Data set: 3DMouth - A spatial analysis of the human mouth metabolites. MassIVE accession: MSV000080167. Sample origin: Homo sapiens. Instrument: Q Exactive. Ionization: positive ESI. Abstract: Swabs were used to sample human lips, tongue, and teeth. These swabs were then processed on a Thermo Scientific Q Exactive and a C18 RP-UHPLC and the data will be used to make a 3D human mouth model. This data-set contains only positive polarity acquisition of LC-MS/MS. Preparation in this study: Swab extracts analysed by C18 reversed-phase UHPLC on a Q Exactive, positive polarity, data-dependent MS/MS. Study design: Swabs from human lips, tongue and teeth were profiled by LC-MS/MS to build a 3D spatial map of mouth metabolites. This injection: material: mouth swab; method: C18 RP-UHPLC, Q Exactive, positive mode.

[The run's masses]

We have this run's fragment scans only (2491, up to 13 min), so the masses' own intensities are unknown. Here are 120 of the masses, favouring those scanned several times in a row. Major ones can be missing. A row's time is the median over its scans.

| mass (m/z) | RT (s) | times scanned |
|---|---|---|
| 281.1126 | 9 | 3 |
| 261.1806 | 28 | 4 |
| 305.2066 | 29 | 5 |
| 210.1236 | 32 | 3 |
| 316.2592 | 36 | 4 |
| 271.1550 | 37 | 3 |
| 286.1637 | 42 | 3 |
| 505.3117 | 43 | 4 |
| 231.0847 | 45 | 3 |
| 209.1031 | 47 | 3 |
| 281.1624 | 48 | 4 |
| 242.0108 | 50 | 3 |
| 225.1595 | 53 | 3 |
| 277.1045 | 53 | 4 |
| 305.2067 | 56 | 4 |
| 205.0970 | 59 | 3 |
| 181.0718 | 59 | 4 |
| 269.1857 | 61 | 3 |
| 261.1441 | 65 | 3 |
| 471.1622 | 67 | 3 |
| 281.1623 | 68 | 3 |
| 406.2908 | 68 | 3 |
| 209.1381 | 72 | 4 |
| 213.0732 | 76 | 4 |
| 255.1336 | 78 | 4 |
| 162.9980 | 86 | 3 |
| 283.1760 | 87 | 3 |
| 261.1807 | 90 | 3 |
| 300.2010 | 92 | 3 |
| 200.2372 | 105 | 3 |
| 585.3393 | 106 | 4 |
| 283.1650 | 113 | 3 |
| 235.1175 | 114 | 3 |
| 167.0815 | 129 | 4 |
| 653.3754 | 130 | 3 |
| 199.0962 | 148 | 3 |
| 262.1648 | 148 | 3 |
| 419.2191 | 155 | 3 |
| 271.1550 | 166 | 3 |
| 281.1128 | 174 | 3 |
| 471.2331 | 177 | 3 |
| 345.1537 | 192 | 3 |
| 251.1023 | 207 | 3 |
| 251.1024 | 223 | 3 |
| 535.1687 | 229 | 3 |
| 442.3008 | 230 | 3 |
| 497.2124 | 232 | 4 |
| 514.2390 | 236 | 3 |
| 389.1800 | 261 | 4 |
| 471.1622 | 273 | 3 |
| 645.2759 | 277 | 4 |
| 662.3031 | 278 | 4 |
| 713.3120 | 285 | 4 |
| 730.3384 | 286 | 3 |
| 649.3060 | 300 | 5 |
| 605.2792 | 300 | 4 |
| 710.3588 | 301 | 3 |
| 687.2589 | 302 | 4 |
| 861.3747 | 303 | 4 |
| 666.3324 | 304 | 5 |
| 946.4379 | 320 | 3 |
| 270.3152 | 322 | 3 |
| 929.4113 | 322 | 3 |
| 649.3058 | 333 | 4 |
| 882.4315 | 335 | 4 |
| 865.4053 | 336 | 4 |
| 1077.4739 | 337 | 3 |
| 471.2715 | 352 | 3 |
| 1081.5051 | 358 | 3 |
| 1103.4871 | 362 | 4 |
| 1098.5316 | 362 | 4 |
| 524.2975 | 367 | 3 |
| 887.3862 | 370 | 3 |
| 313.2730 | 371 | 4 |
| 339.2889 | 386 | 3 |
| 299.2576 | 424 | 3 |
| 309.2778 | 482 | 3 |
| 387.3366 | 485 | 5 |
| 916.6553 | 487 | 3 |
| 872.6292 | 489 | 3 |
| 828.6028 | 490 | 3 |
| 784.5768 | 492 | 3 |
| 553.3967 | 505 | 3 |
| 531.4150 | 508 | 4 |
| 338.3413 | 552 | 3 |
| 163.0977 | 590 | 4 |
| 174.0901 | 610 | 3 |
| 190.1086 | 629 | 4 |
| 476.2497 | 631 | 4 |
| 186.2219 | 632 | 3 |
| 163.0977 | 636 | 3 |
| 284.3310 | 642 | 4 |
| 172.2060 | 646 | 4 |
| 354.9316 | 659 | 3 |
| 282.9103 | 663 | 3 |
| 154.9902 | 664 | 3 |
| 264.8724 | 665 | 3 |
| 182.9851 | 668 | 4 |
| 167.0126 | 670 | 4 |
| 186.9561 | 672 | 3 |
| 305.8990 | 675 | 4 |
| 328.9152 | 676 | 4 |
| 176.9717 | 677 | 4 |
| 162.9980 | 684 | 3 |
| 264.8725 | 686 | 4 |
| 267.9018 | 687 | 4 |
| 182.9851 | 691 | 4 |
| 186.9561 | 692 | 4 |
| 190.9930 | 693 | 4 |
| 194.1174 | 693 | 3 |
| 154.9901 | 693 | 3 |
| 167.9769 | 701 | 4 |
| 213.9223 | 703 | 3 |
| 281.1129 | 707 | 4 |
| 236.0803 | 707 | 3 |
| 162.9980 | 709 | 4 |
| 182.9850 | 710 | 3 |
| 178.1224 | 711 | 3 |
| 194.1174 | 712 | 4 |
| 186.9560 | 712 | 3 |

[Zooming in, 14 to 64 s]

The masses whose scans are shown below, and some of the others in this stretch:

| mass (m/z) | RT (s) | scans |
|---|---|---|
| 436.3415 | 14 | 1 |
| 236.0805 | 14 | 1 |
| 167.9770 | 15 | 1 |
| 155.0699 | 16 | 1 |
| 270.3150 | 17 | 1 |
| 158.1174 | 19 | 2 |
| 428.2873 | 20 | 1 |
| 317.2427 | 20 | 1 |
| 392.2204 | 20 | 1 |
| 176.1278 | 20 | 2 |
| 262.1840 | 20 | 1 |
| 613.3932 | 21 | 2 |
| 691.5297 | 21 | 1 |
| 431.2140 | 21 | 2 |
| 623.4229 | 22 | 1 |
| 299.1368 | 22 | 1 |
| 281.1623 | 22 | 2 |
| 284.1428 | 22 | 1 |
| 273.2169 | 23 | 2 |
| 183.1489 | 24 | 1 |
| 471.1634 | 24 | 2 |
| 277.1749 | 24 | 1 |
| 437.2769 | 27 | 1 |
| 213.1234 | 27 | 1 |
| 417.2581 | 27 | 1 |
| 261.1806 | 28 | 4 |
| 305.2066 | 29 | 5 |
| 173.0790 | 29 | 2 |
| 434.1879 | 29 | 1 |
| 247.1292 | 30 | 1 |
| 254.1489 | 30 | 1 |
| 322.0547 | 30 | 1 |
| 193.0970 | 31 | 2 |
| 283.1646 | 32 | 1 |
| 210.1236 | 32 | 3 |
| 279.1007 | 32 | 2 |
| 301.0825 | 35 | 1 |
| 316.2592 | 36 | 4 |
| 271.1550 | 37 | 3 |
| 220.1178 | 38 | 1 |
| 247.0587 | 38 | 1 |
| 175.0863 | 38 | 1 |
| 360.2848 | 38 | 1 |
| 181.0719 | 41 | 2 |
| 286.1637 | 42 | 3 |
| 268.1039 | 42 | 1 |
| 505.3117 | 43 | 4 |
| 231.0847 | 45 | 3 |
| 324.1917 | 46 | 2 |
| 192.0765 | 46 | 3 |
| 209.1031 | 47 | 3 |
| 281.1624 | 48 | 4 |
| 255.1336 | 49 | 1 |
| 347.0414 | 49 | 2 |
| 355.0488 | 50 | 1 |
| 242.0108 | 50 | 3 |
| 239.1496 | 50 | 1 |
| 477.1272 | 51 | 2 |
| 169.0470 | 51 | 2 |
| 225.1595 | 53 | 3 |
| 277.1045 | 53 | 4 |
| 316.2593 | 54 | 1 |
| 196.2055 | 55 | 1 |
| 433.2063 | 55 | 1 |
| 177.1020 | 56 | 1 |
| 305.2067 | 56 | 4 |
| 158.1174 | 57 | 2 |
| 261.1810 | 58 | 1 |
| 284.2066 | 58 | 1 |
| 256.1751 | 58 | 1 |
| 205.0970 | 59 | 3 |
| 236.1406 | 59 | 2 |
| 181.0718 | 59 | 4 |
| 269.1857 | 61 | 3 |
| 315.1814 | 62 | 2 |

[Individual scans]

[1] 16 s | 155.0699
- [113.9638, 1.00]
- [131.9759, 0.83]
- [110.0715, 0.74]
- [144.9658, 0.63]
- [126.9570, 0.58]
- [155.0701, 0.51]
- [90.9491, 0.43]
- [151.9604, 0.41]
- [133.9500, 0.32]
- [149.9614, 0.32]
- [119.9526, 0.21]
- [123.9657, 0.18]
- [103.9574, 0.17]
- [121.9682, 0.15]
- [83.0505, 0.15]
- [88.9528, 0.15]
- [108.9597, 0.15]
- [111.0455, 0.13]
The ion is C8H11O3+. Possibly formed in the source. Some main peaks are unassigned, so the spectrum may be mixed.

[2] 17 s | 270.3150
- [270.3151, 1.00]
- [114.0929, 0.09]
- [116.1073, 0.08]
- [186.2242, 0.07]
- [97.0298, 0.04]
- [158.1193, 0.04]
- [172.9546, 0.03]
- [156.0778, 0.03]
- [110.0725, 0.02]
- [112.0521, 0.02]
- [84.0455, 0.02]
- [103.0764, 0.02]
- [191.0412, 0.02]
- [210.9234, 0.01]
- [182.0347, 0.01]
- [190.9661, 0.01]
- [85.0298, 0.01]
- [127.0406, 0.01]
Ion formula probably C18H40N+.

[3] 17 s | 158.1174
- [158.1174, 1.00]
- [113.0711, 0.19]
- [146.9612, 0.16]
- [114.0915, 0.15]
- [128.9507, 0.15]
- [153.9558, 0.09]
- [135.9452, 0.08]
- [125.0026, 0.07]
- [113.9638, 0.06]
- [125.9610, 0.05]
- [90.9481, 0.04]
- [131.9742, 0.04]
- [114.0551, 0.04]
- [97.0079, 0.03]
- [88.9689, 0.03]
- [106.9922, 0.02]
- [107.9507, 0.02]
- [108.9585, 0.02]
The ion is C8H16NO2+. A better scan would help confirm this.

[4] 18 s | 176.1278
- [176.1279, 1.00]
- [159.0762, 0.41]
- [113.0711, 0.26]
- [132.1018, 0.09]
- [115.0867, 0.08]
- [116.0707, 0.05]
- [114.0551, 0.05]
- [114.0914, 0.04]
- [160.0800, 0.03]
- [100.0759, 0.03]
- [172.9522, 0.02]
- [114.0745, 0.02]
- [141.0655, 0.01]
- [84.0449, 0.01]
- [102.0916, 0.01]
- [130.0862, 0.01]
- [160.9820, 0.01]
Ion formula probably C8H18NO3+.

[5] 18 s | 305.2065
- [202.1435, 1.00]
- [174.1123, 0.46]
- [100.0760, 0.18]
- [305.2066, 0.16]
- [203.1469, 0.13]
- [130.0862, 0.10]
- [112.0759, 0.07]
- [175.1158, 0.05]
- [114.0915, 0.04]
Candidate ion formulas, none certain: C14H29N2O5+, score 0.78. Top candidate: [M+H]+ of C14H28N2O5. Under C14H29N2O5+: peaks explained: 202.1435 C10H20NO3+, 174.1123 C8H16NO3+, 130.0862 C6H12NO2+, 114.0915 C6H12NO+, 112.0759 C6H10NO+, 100.0760 C5H10NO+. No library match.

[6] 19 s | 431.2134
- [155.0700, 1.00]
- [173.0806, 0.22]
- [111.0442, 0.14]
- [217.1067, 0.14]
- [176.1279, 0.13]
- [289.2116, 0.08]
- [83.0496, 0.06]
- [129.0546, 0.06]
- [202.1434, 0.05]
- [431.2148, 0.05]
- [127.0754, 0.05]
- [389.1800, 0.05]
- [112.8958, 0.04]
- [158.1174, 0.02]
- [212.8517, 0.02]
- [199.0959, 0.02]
By mass alone: 83.0496 C5H7O+. Candidate ion formulas, none certain: C18H31N4O8+, score 0.18. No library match.

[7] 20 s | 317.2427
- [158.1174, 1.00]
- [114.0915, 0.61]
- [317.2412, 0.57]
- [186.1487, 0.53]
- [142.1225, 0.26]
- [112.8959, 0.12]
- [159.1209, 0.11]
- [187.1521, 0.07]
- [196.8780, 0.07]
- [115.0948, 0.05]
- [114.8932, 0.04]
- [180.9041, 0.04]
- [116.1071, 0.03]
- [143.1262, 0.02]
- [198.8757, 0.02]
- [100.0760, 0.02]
Candidate ion formulas, none certain: C16H33N2O4+, score 0.46. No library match.

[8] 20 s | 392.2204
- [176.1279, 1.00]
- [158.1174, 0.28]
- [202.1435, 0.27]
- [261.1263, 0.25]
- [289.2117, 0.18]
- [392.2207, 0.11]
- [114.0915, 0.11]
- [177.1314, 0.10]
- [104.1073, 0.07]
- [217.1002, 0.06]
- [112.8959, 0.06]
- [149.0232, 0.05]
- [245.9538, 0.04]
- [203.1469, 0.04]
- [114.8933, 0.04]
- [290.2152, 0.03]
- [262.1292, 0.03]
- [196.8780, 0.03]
By mass alone: 104.1073 C5H14NO+. Candidate ion formulas, none certain: C17H34N3O5S+, score 0.13. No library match.

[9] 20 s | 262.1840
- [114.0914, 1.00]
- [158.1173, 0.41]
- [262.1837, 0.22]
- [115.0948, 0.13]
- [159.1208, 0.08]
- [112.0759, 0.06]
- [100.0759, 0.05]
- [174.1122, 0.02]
Ion formula probably C12H25N2O4+. The selected precursor is its M+1 isotope peak. Estimated probability 0.84.

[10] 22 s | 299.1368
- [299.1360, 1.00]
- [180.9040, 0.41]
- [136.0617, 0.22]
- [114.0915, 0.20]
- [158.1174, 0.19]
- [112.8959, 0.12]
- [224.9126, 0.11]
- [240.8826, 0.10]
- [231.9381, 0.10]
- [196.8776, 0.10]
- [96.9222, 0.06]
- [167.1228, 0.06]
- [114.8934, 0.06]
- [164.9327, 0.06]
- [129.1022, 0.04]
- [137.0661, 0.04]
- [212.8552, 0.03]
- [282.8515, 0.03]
Ion formula probably C12H24KN2O4+. Another ion of the same compound would help confirm this.

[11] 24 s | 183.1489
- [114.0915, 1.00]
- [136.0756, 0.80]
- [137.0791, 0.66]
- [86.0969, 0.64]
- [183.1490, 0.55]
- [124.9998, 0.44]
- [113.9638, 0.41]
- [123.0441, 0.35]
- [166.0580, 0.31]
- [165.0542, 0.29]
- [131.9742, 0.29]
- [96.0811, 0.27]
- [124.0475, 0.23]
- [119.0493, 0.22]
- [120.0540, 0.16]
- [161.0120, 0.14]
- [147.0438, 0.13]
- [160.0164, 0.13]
The ion is C10H19N2O+. A better scan would help confirm this. Some main peaks are unassigned, so the spectrum may be mixed.

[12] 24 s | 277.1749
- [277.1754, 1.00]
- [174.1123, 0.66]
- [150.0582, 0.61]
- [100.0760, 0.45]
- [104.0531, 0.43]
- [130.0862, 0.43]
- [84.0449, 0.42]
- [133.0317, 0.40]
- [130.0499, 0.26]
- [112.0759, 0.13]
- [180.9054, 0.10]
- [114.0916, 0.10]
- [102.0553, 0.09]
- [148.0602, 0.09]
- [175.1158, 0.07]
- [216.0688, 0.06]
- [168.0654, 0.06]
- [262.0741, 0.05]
C12H25N2O5+; most likely C12H24N2O5 as [M+H]+. No structure assigned. A better scan would help confirm this. Estimated probability 0.80.
Peak formulas, by exact mass: 277.1754: precursor; 174.1123: C8H16NO3+; 148.0602: C5H10NO4+; 130.0862: C6H12NO2+; 130.0499: C5H8NO3+; 114.0916: C6H12NO+; 112.0759: C6H10NO+; 102.0553: C4H8NO2+; 100.0760: C5H10NO+; 84.0449: C4H6NO+
Candidates for C12H24N2O5 [M+H]+, with the chance of each: [O-][N+]1(CCOCC[N+]2([O-])CCOCC2)CCOCC1 (in silico): 0.12; 4-[2-(2-morpholin-4-yloxyethoxy)ethoxy]morpholine, C(CON1CCOCC1)OCCON1CCOCC1: 0.03; none of these: 0.85

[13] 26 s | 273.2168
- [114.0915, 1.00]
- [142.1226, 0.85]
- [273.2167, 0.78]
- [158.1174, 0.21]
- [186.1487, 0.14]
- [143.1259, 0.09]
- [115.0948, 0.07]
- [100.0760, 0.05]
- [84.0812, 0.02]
Candidate ion formulas, none certain: C14H29N2O3+, score 0.85. Top candidate: [M+H]+ of C14H28N2O3. Under C14H29N2O3+: fragments: 186.1487 C10H20NO2+, 158.1174 C8H16NO2+, 142.1226 C8H16NO+, 114.0915 C6H12NO+, 100.0760 C5H10NO+. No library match.

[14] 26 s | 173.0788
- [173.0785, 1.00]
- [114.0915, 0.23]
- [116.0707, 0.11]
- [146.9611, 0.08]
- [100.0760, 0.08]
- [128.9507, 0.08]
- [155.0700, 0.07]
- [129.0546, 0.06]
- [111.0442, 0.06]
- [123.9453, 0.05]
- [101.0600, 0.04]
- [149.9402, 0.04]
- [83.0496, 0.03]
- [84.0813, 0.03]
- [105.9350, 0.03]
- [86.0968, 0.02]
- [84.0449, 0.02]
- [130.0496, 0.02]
By mass alone: 130.0496 C5H8NO3+, 116.0707 C5H10NO2+, 101.0600 C5H9O2+, 100.0760 C5H10NO+. No formula scored well. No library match.

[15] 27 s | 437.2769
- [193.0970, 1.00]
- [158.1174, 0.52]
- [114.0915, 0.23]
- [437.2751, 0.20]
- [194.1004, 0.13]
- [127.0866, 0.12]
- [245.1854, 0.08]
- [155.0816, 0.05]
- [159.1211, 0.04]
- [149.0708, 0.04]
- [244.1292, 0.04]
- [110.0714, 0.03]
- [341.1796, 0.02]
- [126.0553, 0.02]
Ion formula probably C22H37N4O5+. Estimated probability 0.61.
Peak formulas, by exact mass: 437.2751: precursor; 245.1854: C12H25N2O3+; 193.0970: C10H13N2O2+; 158.1174: C8H16NO2+; 149.0708: C8H9N2O+; 127.0866: C6H11N2O+; 114.0915: C6H12NO+

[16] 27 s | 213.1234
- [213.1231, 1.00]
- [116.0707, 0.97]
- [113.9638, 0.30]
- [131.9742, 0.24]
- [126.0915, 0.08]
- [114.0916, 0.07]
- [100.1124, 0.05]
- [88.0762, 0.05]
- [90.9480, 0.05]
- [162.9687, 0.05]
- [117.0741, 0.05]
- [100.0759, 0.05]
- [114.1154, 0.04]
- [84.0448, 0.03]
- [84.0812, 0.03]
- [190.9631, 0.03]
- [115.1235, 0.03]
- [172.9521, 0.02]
[M+H]+ of C10H16N2O3; a weak lead is Pro-Pro, O=C(O)C1CCCN1C(=O)C1CCCN1 or something close to it. Estimated probability 0.51. Class: Carboxylic acids and derivatives.
Peak formulas, by exact mass: 213.1231: precursor; 126.0915: C7H12NO+; 116.0707: C5H10NO2+; 114.0916: C6H12NO+; 100.1124: C6H14N+; 100.0759: C5H10NO+; 88.0762: C4H10NO+

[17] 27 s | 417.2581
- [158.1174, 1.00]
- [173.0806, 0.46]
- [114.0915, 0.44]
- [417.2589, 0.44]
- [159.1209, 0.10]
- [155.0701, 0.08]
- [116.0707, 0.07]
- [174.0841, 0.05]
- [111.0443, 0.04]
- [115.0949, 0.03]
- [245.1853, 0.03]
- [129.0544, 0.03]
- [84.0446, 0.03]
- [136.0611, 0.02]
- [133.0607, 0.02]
By mass alone: 116.0707 C5H10NO2+. Candidate ion formulas, none certain: C20H37N2O7+, score 0.26. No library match.

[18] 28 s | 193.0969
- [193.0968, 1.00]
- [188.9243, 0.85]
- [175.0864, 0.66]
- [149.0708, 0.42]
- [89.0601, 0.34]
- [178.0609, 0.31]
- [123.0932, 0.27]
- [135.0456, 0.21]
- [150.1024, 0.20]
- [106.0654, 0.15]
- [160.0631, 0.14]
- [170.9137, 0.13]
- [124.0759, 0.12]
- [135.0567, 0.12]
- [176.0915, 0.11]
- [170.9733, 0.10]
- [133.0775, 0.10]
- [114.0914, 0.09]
The ion is C10H13N2O2+. A better scan would help confirm this.

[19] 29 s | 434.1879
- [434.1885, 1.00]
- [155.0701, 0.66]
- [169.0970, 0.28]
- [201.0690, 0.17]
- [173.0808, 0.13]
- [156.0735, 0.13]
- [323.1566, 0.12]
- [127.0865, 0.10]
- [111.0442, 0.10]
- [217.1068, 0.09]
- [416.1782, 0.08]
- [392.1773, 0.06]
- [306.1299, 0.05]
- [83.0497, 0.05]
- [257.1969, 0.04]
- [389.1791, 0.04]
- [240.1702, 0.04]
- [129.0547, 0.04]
C17H32N5O4S2+; most likely C17H31N5O4S2 as [M+H]+. No structure assigned. A better scan would help confirm this. Estimated probability 0.81.
Peak formulas, by exact mass: 434.1885: precursor; 416.1782: C17H30N5O3S2+; 392.1773: C15H30N5O3S2+; 323.1566: C12H27N4O2S2+; 306.1299: C12H24N3O2S2+; 257.1969: C12H25N4O2+; 240.1702: C12H22N3O2+; 201.0690: C8H13N2O2S+; 173.0808: C8H13O4+; 169.0970: C8H13N2O2+; 129.0547: C6H9O3+; 127.0865: C6H11N2O+; 111.0442: C6H7O2+; 83.0497: C5H7O+

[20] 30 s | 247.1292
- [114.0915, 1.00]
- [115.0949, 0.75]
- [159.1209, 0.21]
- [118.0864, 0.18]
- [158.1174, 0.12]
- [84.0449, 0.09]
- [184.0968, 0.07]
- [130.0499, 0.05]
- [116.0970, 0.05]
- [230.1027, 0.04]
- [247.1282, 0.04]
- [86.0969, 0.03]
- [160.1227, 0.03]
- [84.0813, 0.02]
C10H19N2O5+; most likely C10H18N2O5 as [M+H]+. No structure assigned. Estimated probability 0.88.
Peak formulas, by exact mass: 247.1282: precursor; 230.1027: C10H16NO5+; 184.0968: C9H14NO3+; 158.1174: C8H16NO2+; 130.0499: C5H8NO3+; 118.0864: C5H12NO2+; 114.0915: C6H12NO+; 84.0449: C4H6NO+

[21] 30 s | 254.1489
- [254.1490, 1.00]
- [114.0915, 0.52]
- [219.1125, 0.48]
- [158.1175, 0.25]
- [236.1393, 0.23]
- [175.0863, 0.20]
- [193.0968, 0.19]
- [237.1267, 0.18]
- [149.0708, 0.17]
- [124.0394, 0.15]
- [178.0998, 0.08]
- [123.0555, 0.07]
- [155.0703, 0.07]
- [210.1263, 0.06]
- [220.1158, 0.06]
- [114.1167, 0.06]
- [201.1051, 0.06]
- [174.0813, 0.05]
Ion formula probably C12H20N3O3+. Another ion of the same compound would help confirm this. Estimated probability 0.67.
Peak formulas, by exact mass: 254.1490: precursor; 236.1393: C12H18N3O2+; 219.1125: C12H15N2O2+; 193.0968: C10H13N2O2+; 178.0998: C11H14O2+•; 175.0863: C10H11N2O+; 158.1175: C8H16NO2+; 149.0708: C8H9N2O+; 124.0394: C6H6NO2+; 123.0555: C6H7N2O+; 114.0915: C6H12NO+

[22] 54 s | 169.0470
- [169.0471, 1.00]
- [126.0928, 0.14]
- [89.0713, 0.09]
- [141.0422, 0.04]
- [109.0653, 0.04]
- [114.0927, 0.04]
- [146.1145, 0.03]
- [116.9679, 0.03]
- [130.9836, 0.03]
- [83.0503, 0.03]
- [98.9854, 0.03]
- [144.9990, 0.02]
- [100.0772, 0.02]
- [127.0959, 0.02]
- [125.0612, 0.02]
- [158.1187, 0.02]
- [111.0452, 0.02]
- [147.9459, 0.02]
Ion formula probably C6H10NaO4+. A better scan would help confirm this.

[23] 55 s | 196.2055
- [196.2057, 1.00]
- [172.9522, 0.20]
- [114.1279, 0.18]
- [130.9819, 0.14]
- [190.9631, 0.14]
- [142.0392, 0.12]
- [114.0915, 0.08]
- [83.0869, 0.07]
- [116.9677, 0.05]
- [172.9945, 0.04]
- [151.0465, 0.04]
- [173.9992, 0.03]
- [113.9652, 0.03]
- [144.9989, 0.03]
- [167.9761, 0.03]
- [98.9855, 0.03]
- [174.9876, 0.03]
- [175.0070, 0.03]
Ion formula probably C13H26N+.

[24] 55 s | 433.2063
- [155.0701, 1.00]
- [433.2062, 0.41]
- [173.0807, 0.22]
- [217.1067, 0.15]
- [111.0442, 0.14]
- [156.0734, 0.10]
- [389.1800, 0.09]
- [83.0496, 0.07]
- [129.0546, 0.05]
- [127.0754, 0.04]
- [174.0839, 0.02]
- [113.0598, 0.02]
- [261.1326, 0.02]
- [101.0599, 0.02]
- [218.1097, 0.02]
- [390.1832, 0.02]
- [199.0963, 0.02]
Tentatively 1,4,7,14,17,20-hexaoxacyclohexacosane-8,13,21,26-tetrone, O=C1CCCCC(=O)OCCOCCOC(=O)CCCCC(=O)OCCOCCO1 (C20H32O10, [M+H]+). Estimated probability 0.67.
Peak formulas, by exact mass: 433.2062: precursor; 389.1800: C18H29O9+; 217.1067: C10H17O5+; 173.0807: C8H13O4+; 129.0546: C6H9O3+; 127.0754: C7H11O2+; 111.0442: C6H7O2+; 83.0496: C5H7O+
Candidates for C20H32O10 [M+H]+, with the chance of each: 1,4,7,14,17,20-hexaoxacyclohexacosane-8,13,21,26-tetrone, O=C1CCCCC(=O)OCCOCCOC(=O)CCCCC(=O)OCCOCCO1: 0.67; none of these: 0.33

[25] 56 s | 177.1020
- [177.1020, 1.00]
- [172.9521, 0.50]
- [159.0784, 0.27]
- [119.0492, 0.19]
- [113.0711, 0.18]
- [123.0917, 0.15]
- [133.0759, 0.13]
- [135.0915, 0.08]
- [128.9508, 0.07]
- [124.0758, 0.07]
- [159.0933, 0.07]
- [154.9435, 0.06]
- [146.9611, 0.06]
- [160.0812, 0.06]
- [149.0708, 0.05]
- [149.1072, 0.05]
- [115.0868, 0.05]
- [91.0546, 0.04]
C10H13N2O+; most likely C10H12N2O as [M+H]+. No structure assigned.

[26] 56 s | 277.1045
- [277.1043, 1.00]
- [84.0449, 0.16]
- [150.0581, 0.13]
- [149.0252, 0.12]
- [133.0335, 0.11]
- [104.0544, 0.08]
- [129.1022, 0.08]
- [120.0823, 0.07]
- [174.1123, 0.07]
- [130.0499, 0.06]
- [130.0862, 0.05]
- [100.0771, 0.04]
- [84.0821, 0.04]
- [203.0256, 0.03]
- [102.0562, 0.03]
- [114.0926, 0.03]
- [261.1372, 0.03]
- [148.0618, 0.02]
Losses from the precursor: C5H7NO3 to 148.0618. By mass alone: 130.0499 C5H8NO3+, 84.0449 C4H6NO+. Often a marker: 84.0449 (glutamate or glutamine fragment); isomers are possible. No formula scored well. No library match.

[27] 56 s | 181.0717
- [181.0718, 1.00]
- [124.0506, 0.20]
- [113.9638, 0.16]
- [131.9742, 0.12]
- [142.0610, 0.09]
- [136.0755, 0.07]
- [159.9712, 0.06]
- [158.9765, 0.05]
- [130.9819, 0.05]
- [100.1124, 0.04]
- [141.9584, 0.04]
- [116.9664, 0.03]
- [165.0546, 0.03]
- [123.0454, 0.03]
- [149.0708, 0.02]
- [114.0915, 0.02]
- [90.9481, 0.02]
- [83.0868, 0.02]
C7H9N4O2+; most likely C7H8N4O2 as [M+H]+. No structure assigned.

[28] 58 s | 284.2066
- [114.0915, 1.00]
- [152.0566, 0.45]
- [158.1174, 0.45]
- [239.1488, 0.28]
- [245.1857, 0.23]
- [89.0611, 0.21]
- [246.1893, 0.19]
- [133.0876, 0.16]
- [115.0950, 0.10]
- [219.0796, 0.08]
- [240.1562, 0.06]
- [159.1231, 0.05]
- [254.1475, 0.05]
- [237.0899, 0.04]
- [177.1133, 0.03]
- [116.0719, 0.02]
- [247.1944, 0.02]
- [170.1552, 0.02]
Ion formula probably C12H30NO6+. Estimated probability 0.80. Class: Organooxygen compounds. A better scan would help confirm this.
Peak formulas, by exact mass: 239.1488: C10H23O6+; 152.0566: C4H10NO5+

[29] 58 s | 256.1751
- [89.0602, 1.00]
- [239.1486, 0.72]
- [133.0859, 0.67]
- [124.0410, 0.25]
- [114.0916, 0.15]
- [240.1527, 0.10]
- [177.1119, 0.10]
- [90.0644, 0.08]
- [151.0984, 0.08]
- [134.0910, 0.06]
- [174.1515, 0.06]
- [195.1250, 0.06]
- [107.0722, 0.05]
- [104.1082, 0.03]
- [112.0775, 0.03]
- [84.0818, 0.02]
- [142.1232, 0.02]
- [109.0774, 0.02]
[M+NH4]+ of C10H22O6, probably pentaethylene glycol, OCCOCCOCCOCCOCCO. Estimated probability 0.88.
Peak formulas, by exact mass: 239.1486: C10H23O6+; 177.1119: C8H17O4+; 133.0859: C6H13O3+; 89.0602: C4H9O2+
Candidates for C10H22O6 [M+NH4]+, with the chance of each: pentaethylene glycol, OCCOCCOCCOCCOCCO: 0.88; none of these: 0.12

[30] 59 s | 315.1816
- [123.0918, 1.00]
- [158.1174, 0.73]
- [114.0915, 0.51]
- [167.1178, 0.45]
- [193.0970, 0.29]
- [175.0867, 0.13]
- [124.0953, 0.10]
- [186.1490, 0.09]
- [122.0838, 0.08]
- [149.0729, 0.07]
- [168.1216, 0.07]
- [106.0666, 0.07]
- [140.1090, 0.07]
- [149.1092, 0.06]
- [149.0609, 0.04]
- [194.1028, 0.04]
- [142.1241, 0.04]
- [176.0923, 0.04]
By mass alone: 123.0918 C7H11N2+. Candidate ion formulas, none certain: C17H23N4O2+, score 0.38. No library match.

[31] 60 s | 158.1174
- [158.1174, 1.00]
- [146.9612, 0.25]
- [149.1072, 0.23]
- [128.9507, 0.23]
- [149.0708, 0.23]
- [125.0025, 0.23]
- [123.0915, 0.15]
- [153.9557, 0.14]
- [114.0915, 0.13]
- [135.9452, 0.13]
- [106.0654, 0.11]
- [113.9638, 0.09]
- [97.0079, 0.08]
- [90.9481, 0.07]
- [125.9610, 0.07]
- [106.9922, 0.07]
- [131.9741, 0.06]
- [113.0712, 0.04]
Ion formula probably C8H16NO2+. Another ion of the same compound would help confirm this. Some main peaks are unassigned, so the spectrum may be mixed.

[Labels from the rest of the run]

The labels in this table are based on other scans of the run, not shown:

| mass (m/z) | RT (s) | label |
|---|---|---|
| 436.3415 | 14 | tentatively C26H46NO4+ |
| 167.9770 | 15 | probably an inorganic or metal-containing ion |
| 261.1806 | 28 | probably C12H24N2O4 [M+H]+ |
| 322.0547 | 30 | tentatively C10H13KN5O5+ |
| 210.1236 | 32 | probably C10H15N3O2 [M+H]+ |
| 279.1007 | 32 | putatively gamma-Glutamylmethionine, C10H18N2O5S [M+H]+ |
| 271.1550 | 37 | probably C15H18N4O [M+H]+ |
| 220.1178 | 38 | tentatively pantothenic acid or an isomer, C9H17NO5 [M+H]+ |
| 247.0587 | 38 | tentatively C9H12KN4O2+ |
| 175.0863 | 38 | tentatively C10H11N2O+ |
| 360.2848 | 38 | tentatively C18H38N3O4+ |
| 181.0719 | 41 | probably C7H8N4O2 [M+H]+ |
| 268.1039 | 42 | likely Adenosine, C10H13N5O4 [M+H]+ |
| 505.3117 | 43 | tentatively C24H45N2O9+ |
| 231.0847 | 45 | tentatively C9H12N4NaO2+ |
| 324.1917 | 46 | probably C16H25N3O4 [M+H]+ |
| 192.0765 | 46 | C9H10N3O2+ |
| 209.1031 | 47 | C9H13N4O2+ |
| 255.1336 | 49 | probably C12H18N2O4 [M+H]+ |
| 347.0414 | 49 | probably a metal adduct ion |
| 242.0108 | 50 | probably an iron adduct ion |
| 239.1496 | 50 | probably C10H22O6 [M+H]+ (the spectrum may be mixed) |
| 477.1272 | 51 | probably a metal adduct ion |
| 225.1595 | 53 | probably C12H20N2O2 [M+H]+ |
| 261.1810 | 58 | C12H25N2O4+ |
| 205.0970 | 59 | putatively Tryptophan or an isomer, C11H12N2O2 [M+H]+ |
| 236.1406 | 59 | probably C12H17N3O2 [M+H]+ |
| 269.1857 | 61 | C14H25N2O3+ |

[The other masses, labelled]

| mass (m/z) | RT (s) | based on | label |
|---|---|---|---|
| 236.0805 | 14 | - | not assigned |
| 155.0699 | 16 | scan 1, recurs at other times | probably C8H11O3+ (the spectrum may be mixed) (perhaps background, or a peak's tail) |
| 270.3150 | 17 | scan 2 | tentatively C18H40N+ |
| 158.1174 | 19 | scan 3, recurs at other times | probably C8H16NO2+ (perhaps background, or a peak's tail) |
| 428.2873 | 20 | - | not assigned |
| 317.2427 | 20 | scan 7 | not assigned |
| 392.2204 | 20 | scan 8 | not assigned |
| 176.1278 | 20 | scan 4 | tentatively C8H18NO3+ |
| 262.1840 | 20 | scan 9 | perhaps an isotope peak of C12H25N2O4+ |
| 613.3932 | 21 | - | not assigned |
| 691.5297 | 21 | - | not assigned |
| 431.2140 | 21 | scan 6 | not assigned |
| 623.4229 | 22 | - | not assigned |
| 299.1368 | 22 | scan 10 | tentatively C12H24KN2O4+ |
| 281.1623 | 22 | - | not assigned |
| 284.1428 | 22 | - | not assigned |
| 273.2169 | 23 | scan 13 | not assigned |
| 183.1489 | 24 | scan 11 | probably C10H19N2O+ (the spectrum may be mixed) |
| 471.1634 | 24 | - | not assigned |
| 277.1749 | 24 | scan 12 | probably C12H24N2O5 [M+H]+ |
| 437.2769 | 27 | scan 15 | tentatively C22H37N4O5+ |
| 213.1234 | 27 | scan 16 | tentatively Pro-Pro or an isomer, C10H16N2O3 [M+H]+ |
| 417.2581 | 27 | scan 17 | not assigned |
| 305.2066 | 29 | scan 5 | not assigned |
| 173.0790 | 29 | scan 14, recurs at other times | not assigned (perhaps background, or a peak's tail) |
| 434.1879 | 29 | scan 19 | probably C17H31N5O4S2 [M+H]+ |
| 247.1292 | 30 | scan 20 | probably C10H18N2O5 [M+H]+ |
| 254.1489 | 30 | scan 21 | tentatively C12H20N3O3+ |
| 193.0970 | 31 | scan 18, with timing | probably [M+H-NH3]+ of the molecule that gives 210.1236 (C10H15N3O2) |
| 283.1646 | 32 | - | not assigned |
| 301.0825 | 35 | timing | probably [M+Na]+ of the molecule that gives 279.1007 (putatively gamma-Glutamylmethionine) |
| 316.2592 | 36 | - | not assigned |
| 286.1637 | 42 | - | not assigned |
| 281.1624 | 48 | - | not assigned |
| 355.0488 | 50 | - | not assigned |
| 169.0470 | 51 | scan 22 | tentatively C6H10NaO4+ |
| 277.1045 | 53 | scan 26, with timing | probably [M+K]+ of the molecule that gives 256.1751 (likely pentaethylene glycol), usually a lab contaminant |
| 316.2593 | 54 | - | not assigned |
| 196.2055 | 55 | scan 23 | tentatively C13H26N+ |
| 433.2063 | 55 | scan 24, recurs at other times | tentatively 1,4,7,14,17,20-hexaoxacyclohexacosane-8,13,21,26-tetrone, C20H32O10 [M+H]+, usually a lab contaminant (perhaps background, or a peak's tail) |
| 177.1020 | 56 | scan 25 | probably C10H12N2O [M+H]+ |
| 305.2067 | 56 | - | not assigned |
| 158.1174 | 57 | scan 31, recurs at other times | tentatively C8H16NO2+ (the spectrum may be mixed) (perhaps background, or a peak's tail) |
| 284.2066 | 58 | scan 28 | tentatively C12H30NO6+ |
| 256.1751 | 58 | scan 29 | likely pentaethylene glycol, C10H22O6 [M+NH4]+, usually a lab contaminant |
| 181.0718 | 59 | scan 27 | probably C7H8N4O2 [M+H]+ |
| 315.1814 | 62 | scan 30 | not assigned |

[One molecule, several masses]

- At 32 s, 2 masses probably come from one molecule, C10H15N3O2: 210.1236 [M+H]+ and 193.0970 [M+H-NH3]+.
- At 32 s, 2 masses probably come from one molecule, putatively gamma-Glutamylmethionine (C10H18N2O5S): 279.1007 [M+H]+ and 301.0825 [M+Na]+.
- At 58 s, 2 masses probably come from one molecule, likely pentaethylene glycol (C10H22O6), usually a lab contaminant: 256.1751 [M+NH4]+ and 277.1045 [M+K]+.